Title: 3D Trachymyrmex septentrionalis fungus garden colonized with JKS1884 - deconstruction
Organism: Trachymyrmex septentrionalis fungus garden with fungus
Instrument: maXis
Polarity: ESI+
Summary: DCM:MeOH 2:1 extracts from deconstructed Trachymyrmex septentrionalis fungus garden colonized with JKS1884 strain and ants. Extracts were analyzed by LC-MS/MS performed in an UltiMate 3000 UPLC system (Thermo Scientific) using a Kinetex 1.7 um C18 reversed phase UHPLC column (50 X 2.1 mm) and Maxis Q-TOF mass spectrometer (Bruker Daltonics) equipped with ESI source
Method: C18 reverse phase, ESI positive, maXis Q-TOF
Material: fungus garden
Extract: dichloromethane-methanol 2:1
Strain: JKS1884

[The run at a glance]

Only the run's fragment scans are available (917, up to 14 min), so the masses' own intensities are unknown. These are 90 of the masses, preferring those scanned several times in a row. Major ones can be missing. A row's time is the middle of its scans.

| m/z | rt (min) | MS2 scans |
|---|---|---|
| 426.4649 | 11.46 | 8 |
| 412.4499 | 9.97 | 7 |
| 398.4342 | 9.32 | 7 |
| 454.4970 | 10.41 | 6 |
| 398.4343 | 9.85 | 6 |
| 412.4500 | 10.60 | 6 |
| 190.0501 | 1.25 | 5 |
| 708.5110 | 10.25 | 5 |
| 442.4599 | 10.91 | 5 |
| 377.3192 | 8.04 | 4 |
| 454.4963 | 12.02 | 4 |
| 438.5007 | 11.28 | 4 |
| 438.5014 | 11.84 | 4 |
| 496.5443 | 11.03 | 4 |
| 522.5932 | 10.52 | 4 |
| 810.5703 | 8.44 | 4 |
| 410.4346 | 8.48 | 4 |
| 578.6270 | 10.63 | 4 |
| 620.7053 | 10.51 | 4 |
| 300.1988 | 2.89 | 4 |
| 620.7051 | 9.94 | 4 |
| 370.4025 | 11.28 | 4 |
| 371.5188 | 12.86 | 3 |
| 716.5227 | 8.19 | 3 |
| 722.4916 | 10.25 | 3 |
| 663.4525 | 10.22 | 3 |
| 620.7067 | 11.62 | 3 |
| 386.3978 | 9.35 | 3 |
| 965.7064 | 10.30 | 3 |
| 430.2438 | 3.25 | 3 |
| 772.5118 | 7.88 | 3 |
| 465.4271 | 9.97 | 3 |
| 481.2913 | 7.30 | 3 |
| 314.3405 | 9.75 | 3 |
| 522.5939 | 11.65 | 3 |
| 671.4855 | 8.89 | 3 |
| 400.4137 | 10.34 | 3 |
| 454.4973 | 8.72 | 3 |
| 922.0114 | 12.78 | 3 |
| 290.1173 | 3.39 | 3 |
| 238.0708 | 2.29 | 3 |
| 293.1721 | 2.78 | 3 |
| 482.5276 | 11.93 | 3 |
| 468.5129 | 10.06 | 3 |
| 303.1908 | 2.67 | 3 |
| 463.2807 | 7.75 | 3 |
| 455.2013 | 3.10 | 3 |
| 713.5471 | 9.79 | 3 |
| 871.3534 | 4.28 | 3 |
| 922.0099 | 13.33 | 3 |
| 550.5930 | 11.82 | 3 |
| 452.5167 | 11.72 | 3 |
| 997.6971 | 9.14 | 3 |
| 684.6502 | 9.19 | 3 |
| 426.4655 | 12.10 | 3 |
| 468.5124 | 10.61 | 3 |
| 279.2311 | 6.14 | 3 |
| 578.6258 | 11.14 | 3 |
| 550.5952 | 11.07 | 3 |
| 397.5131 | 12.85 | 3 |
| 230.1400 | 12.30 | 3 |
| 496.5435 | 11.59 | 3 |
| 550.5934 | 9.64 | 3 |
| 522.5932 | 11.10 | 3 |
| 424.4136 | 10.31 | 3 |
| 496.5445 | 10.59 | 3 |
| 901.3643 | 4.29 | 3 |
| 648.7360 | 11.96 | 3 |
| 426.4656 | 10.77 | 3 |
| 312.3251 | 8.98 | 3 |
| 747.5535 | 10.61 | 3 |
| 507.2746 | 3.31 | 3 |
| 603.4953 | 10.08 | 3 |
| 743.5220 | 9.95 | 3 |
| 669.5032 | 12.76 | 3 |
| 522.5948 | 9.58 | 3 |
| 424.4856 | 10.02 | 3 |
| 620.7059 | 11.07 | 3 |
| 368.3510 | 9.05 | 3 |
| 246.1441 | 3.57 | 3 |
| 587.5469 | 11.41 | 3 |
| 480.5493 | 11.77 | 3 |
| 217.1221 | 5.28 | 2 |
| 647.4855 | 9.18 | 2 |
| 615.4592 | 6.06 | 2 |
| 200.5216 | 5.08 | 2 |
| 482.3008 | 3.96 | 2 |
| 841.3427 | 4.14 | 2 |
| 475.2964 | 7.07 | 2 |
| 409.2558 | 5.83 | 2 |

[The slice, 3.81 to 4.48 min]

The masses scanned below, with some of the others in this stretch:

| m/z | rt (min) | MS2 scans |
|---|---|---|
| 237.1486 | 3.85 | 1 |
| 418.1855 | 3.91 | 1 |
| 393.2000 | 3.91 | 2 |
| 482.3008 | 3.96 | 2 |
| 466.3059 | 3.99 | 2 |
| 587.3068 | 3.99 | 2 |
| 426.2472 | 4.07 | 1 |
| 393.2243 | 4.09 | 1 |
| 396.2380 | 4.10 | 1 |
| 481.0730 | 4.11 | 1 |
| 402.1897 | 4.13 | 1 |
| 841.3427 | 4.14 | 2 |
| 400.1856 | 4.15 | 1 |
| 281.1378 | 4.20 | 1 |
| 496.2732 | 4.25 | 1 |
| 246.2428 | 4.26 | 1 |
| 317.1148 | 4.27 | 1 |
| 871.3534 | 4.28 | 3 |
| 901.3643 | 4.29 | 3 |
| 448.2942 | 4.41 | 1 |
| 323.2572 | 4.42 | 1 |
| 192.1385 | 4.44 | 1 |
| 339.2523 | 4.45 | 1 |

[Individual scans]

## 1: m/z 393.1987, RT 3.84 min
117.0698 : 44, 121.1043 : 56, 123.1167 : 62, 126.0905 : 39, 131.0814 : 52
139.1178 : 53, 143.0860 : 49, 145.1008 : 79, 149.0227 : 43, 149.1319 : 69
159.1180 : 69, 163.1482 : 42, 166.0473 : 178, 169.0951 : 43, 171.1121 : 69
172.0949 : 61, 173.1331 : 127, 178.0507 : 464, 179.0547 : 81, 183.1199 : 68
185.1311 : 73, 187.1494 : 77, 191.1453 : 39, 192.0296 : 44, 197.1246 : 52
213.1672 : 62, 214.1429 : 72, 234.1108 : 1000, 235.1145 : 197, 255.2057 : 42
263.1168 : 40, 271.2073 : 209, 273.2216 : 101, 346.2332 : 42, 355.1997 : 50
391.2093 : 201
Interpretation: Ion formula probably C18H30N2NaO6+.
Chance of each structure for C18H30N2O6 [M+Na]+: Cystargolide A, CCC(C)C(NC(=O)C(NC(=O)C1OC(=O)C1C(C)C)C(C)C)C(=O)O (0.38); other (0.62)
Peak assignments: 117.0698 C9H9+; 123.1167 C9H15+; 131.0814 C5H11N2O2+; 143.0860 C11H11+; 145.1008 C11H13+; 149.0227 C8H5O3+; 149.1319 C11H17+; 159.1180 C12H15+; 163.1482 C12H19+; 166.0473 C6H9NNaO3+; 169.0951 C6H14N2NaO2+; 172.0949 C6H15NNaO3+; 173.1331 C13H17+; 178.0507 C9H8NO3+; 187.1494 C14H19+; 192.0296 C9H6NO4+; 214.1429 C9H21NNaO3+ (C9H9NO3 lost); 234.1108 C11H17NNaO3+ (C7H13NO3 lost)

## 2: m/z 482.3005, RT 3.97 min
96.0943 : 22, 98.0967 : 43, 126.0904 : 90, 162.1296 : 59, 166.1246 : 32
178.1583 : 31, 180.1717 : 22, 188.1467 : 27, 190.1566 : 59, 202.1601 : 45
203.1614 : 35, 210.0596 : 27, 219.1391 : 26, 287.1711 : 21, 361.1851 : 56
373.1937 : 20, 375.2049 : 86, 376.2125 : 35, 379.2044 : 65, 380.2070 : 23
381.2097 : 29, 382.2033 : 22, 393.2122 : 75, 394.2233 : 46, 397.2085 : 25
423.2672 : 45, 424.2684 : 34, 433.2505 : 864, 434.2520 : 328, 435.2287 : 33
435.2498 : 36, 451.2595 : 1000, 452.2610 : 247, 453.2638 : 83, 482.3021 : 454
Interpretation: Ion formula probably C28H40N3O4+.
Chance of each structure for C28H39N3O4 [M+H]+: Citrinadin B, CNC12CN3C(C)CCCC3CC1(O)C(C)(C)C1(C2)C(=O)Nc2c(C(=O)C3OC3(C)C)cccc21 (0.34); other (0.66)
Peak assignments: 98.0967 C6H12N+; 202.1601 C14H20N+; 379.2044 C23H27N2O3+ (C5H13NO lost); 423.2672 C26H35N2O3+ (C2H5NO lost); 433.2505 C27H33N2O3+; 451.2595 C27H35N2O4+ (CH5N lost); 482.3021 C28H40N3O4+ precursor

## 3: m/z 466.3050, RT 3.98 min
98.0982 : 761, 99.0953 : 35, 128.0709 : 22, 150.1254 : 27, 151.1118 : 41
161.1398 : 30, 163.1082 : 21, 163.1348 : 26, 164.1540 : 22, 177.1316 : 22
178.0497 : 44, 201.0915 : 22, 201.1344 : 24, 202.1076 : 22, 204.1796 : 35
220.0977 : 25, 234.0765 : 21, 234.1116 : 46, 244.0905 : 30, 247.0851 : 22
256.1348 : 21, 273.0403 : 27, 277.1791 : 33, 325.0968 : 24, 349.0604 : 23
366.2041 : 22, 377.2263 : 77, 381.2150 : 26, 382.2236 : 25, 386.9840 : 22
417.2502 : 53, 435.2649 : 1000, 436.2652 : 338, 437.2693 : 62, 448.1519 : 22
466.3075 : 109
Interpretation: Ion C28H40N3O3+, likely [M+H]+ of C28H39N3O3; structure open.

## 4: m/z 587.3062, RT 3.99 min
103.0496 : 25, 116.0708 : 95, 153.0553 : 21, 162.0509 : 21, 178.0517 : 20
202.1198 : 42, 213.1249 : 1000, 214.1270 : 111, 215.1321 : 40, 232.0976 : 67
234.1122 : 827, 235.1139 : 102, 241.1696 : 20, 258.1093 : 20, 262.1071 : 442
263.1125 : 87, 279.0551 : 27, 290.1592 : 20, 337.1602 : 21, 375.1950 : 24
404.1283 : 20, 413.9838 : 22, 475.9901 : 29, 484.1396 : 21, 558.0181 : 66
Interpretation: Ion C30H43N4O8+, likely [M+H]+ of C30H42N4O8; structure open. This ion alone may not settle the call.
Peak assignments: 116.0708 C5H10NO2+; 202.1198 C8H16N3O3+; 213.1249 C10H17N2O3+; 232.0976 C13H14NO3+; 234.1122 C13H16NO3+; 262.1071 C14H16NO4+

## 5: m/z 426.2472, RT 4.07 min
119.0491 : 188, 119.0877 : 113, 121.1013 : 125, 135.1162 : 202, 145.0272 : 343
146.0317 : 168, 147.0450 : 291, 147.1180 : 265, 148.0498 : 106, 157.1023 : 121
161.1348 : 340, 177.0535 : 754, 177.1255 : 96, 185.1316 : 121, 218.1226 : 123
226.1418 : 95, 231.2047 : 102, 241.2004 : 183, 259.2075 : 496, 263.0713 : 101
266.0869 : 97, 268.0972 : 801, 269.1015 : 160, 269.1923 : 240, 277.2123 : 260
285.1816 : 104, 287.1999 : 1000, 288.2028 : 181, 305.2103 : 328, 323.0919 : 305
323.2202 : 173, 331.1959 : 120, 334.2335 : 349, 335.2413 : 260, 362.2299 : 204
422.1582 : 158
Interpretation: Ion formula probably C22H36NO7+. This scan alone may not settle the call.

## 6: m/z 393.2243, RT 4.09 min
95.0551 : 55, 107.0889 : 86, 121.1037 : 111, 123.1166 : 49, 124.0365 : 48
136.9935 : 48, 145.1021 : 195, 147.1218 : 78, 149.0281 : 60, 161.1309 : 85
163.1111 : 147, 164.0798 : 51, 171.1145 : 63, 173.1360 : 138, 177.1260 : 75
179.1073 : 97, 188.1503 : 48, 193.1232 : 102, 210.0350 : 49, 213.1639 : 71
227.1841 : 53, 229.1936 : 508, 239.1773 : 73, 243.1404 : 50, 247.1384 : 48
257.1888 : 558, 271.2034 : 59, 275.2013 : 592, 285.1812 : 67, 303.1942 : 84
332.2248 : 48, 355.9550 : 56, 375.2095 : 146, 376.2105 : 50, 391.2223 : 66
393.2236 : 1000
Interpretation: Ion C20H34NaO6+, likely [M+Na]+ of C20H34O6; structure open.
Chance of each structure for C20H34O6 [M+Na]+: grayanotoxin III, CC1(O)CC23CC(O)C4(O)C(CC(O)C4(C)C)C(C)(O)C2CCC1C3O (0.17); CC1(O)CC23CC1CCC2C(C)(O)C1CC(O)C(C)(C)C1(O)C(O)C3O (0.04); CC1(O)C2CCC3(O)CC2(CC(O)C2(O)C1CC(O)C2(C)C)CC3(C)O (0.04); CC1CCC2C(C)(CO)C(O)CCC2(C)C12CCC(CO)(CC(=O)O)O2 (0.03); other (0.72)
Peak assignments: 123.1166 C9H15+; 145.1021 C11H13+; 177.1260 C10H18NaO+; 179.1073 C11H15O2+; 193.1232 C12H17O2+; 213.1639 C16H21+; 257.1888 C16H26NaO+ (C4H8O5 lost); 271.2034 C17H28NaO+ (C3H6O5 lost); 275.2013 C18H27O2+; 303.1942 C17H28NaO3+ (C3H6O3 lost); 393.2236 C20H34NaO6+ precursor

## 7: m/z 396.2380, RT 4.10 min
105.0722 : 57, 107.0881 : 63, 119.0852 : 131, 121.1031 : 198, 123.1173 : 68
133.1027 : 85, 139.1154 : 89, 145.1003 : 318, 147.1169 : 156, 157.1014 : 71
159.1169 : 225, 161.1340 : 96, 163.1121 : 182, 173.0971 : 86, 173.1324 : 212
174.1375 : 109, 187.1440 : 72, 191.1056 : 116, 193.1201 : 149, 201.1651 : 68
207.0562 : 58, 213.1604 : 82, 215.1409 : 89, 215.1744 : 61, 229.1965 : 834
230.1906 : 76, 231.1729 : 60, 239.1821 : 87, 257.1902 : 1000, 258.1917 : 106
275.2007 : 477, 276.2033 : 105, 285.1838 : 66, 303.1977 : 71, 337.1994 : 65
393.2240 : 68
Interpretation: Ion formula probably C21H34NO6+.
Peak assignments: 119.0852 C9H11+; 123.1173 C9H15+; 147.1169 C11H15+; 157.1014 C12H13+; 159.1169 C12H15+; 163.1121 C11H15O+; 173.0971 C12H13O+; 173.1324 C13H17+; 201.1651 C15H21+ (C6H13NO6 lost); 229.1965 C17H25+ (C4H9NO6 lost); 230.1906 C16H24N+ (C5H10O6 lost); 257.1902 C18H25O+ (C3H9NO5 lost); 275.2007 C18H27O2+ (C3H7NO4 lost); 303.1977 C19H27O3+ (C2H7NO3 lost)

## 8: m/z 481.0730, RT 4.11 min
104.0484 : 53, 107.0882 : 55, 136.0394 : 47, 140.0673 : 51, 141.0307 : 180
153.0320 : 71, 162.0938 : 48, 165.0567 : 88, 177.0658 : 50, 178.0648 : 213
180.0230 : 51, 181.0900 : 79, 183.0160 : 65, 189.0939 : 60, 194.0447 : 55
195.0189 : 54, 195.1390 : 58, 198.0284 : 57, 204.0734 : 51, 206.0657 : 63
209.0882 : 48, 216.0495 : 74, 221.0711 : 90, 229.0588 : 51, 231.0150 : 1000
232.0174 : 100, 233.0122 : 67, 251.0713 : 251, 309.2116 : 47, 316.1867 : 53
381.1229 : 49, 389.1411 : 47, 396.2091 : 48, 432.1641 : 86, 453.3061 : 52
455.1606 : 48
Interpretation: Ion C20H21N2O8S2+, likely [M+H]+ of C20H20N2O8S2; structure open. This scan alone may not settle the call.
Chance of each structure for C20H20N2O8S2 [M+H]+: Gliovirin, COc1ccc(C2SSC34CC56OC5C=CC(O)C6ON3C(=O)C2NC4=O)c(O)c1OC (0.13); COc1ccc(C2SC3NC(=O)C4(CC56OC5C=CC(O)C6ON4C3=O)S2)c(O)c1OC (0.04); other (0.83)
Peak assignments: 136.0394 C7H6NO2+; 141.0307 C5H5N2O3+; 177.0658 C9H9N2O2+; 178.0648 C13H8N+; 194.0447 C9H8NO4+; 206.0657 C7H12NO6+; 216.0495 C12H10NOS+; 221.0711 C14H9N2O+; 233.0122 C8H9O6S+

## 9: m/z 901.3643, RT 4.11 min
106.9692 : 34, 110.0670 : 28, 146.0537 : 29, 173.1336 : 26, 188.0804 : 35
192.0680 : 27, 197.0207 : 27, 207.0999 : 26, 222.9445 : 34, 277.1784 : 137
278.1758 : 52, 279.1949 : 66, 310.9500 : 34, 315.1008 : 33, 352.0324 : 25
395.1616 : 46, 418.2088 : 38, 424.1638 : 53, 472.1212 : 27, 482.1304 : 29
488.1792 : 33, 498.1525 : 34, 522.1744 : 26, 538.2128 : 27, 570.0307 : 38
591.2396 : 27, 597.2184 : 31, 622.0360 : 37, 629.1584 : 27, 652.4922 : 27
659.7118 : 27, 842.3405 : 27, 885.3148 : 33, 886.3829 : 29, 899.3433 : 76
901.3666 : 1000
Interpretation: Ion formula probably C48H54N4NaO12+. This ion alone may not settle the call.
Peak assignments: 173.1336 C13H17+; 188.0804 C8H11N3NaO+; 192.0680 C13H8N2+•; 207.0999 C10H16NaO3+; 277.1784 C15H26NaO3+; 278.1758 C16H24NO3+; 424.1638 C24H23N3NaO3+; 629.1584 C36H25N2O9+; 842.3405 C47H51N2NaO11+•; 901.3666 C48H54N4NaO12+ precursor

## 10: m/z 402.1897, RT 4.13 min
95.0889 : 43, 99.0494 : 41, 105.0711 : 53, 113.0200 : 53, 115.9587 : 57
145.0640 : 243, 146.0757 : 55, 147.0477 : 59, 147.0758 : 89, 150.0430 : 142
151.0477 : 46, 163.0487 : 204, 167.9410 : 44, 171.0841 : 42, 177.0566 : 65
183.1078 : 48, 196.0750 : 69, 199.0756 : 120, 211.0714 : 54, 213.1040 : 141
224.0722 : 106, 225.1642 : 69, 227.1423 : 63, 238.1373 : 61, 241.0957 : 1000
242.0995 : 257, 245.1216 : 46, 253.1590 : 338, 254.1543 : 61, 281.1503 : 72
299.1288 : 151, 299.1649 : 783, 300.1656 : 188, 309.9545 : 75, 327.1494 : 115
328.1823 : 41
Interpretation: Ion C22H28NO6+, likely [M+H]+ of C22H27NO6; structure open. This scan alone may not settle the call.
Peak assignments: 105.0711 C8H9+; 196.0750 C13H10NO+; 199.0756 C13H11O2+; 224.0722 C14H10NO2+ (C8H18O4 lost); 225.1642 C17H21+ (C5H7NO6 lost); 227.1423 C16H19O+ (C6H9NO5 lost); 241.0957 C11H15NO5+•; 253.1590 C18H21O+ (C4H7NO5 lost); 254.1543 C17H20NO+ (C5H8O5 lost); 299.1288 C18H19O4+ (C4H9NO2 lost); 299.1649 C19H23O3+ (C3H5NO3 lost)

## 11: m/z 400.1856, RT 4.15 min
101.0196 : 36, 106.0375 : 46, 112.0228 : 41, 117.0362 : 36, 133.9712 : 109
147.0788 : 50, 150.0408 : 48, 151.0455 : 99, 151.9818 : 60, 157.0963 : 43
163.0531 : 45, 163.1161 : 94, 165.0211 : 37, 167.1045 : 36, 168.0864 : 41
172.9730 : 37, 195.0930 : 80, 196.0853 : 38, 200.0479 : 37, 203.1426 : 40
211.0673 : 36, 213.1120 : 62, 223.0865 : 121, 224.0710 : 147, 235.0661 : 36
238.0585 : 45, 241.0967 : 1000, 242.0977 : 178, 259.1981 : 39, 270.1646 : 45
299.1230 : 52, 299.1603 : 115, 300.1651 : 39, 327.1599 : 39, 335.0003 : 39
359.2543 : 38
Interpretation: Ion C21H26N3O5+, likely [M+H]+ of C21H25N3O5; structure open.
Peak assignments: 150.0408 C4H8NO5+; 168.0864 C5H14NO5+; 195.0930 C13H11N2+; 203.1426 C14H19O+ (C7H7N3O4 lost); 213.1120 C11H17O4+ (C10H9N3O lost); 223.0865 C14H11N2O+ (C7H15NO4 lost); 224.0710 C14H10NO2+ (C7H16N2O3 lost); 241.0967 C14H13N2O2+ (C7H13NO3 lost)

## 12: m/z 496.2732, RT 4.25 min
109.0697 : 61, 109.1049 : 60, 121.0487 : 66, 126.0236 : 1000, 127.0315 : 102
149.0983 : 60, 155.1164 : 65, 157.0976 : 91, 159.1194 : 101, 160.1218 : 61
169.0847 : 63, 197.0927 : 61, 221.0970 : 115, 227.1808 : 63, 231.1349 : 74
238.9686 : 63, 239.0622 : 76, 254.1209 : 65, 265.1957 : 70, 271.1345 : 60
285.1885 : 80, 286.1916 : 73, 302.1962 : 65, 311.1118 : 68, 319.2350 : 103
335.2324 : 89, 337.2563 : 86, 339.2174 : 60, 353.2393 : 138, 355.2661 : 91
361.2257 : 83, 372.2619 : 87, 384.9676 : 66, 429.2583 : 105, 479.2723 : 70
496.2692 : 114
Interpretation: Ion formula C26H42NO6S+; adduct and structure open. This scan alone may not settle the call. Much of the strong signal is not assigned to this ion.

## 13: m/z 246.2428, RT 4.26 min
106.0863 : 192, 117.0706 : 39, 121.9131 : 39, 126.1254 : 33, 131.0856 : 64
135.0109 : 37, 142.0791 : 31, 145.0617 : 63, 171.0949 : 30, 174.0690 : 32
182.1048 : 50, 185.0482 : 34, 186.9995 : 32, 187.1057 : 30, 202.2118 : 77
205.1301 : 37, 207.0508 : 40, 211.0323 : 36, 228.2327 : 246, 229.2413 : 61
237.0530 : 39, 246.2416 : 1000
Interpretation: Mass differences fit H2O to 228.2327. Small ions: 106.0863 C4H12NO2+.

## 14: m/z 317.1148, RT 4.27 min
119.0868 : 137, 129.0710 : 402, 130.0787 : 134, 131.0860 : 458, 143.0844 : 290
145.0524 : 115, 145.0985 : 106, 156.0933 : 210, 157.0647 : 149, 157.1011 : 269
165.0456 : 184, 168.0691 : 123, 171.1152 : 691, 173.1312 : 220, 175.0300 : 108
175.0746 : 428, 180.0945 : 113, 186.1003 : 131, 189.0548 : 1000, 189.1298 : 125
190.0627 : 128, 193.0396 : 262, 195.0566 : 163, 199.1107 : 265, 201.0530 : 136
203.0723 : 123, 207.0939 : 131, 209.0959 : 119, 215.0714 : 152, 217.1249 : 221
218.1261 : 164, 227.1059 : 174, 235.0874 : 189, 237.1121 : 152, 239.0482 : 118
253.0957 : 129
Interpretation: Ion formula probably C15H22ClO5+. This ion alone may not settle the call.

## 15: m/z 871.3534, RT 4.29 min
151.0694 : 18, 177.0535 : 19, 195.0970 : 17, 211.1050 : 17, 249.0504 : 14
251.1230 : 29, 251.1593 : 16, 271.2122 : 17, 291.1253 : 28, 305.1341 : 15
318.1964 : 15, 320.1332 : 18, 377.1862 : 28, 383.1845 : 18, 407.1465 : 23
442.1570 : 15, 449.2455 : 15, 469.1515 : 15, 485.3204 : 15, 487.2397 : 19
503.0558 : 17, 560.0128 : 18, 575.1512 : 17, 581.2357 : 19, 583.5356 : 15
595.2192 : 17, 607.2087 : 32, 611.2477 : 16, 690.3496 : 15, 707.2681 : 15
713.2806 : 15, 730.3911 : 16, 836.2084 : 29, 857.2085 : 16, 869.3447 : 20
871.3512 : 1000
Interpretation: Ion formula probably C47H52N4NaO11+. This ion alone may not settle the call.
Peak assignments: 195.0970 C6H15N2O5+; 249.0504 C11H9N2O5+; 251.1230 C9H19N2O6+; 291.1253 C17H15N4O+; 503.0558 C22H14N3NaO10+•; 730.3911 C45H52N3O6+ (C2NNaO5 lost)

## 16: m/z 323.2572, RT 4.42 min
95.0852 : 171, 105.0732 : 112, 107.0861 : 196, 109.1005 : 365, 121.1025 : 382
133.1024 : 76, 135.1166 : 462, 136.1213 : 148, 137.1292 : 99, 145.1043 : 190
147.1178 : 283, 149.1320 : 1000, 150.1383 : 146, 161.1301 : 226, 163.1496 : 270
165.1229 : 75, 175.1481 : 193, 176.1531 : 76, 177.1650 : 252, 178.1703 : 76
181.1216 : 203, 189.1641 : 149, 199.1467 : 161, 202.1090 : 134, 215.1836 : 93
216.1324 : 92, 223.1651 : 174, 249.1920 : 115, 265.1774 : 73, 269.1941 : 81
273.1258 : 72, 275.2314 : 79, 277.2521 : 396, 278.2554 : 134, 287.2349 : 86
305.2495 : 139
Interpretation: Likely Imbricatolic Acid, C=C1CCC2C(C)(C(=O)O)CCCC2(C)C1CCC(C)CCO (C20H34O3, [M+H]+). Class: Prenol lipids.
Chance of each structure for C20H34O3 [M+H]+: Imbricatolic Acid, C=C1CCC2C(C)(C(=O)O)CCCC2(C)C1CCC(C)CCO (0.77); CC1=CCC2C(C)(C)CCCC2(C(=O)O)C1CCC(C)CCO (0.04); other (0.19)
Peak assignments: 95.0852 C7H11+; 107.0861 C8H11+; 109.1005 C8H13+; 121.1025 C9H13+; 133.1024 C10H13+ (C10H22O3 lost); 135.1166 C10H15+ (C10H20O3 lost); 147.1178 C11H15+ (C9H20O3 lost); 149.1320 C11H17+ (C9H18O3 lost); 175.1481 C13H19+ (C7H16O3 lost); 177.1650 C13H21+ (C7H14O3 lost); 189.1641 C14H21+ (C6H14O3 lost); 277.2521 C19H33O+ (CH2O2 lost); 305.2495 C20H33O2+ (H2O lost)

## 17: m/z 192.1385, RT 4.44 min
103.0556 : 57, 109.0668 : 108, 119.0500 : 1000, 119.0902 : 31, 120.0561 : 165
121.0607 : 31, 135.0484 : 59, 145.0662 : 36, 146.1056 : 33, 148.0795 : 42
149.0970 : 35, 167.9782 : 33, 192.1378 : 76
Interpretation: Ion formula C12H18NO+; adduct and structure open. Class: Benzene and substituted derivatives.
Peak assignments: 119.0500 C8H7O+ (C4H11N lost); 192.1378 C12H18NO+ precursor

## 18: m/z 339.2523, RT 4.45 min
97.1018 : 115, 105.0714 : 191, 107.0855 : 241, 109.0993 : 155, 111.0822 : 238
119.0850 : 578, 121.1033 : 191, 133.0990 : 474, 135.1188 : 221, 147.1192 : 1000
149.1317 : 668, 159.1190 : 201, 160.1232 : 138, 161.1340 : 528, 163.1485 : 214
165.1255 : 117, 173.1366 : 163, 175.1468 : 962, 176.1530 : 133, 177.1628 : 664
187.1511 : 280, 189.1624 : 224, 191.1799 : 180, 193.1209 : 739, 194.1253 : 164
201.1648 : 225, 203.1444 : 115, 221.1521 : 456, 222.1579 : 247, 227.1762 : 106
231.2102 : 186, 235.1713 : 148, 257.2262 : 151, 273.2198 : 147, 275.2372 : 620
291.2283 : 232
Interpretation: Ion formula probably C20H35O4+. This ion alone may not settle the call.

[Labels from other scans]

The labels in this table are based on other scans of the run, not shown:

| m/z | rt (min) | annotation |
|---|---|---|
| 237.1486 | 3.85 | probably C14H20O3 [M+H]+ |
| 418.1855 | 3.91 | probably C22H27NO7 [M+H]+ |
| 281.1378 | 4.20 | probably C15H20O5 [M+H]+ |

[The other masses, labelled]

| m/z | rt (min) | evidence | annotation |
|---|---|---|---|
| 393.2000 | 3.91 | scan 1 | tentatively C18H30N2NaO6+ |
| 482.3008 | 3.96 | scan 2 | tentatively C28H40N3O4+ |
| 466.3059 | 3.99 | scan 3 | probably C28H39N3O3 [M+H]+ |
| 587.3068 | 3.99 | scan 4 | probably C30H42N4O8 [M+H]+ |
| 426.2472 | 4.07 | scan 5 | tentatively C22H36NO7+ |
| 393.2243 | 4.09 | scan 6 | probably C20H34O6 [M+Na]+ |
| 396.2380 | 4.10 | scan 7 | tentatively C21H34NO6+ |
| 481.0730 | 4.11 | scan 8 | probably C20H20N2O8S2 [M+H]+ |
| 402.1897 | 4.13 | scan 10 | probably C22H27NO6 [M+H]+ |
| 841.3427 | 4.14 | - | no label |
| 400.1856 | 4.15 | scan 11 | probably C21H25N3O5 [M+H]+ |
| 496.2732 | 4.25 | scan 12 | probably C26H42NO6S+ (the spectrum may be mixed) |
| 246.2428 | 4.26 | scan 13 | no label |
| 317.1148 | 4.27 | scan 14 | tentatively C15H22ClO5+ |
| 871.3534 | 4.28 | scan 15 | tentatively C47H52N4NaO11+ |
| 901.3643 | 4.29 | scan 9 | tentatively C48H54N4NaO12+ |
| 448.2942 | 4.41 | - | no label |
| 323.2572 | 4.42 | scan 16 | likely Imbricatolic Acid, C20H34O3 [M+H]+ |
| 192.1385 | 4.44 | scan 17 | C12H18NO+ |
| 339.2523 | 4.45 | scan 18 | tentatively C20H35O4+ |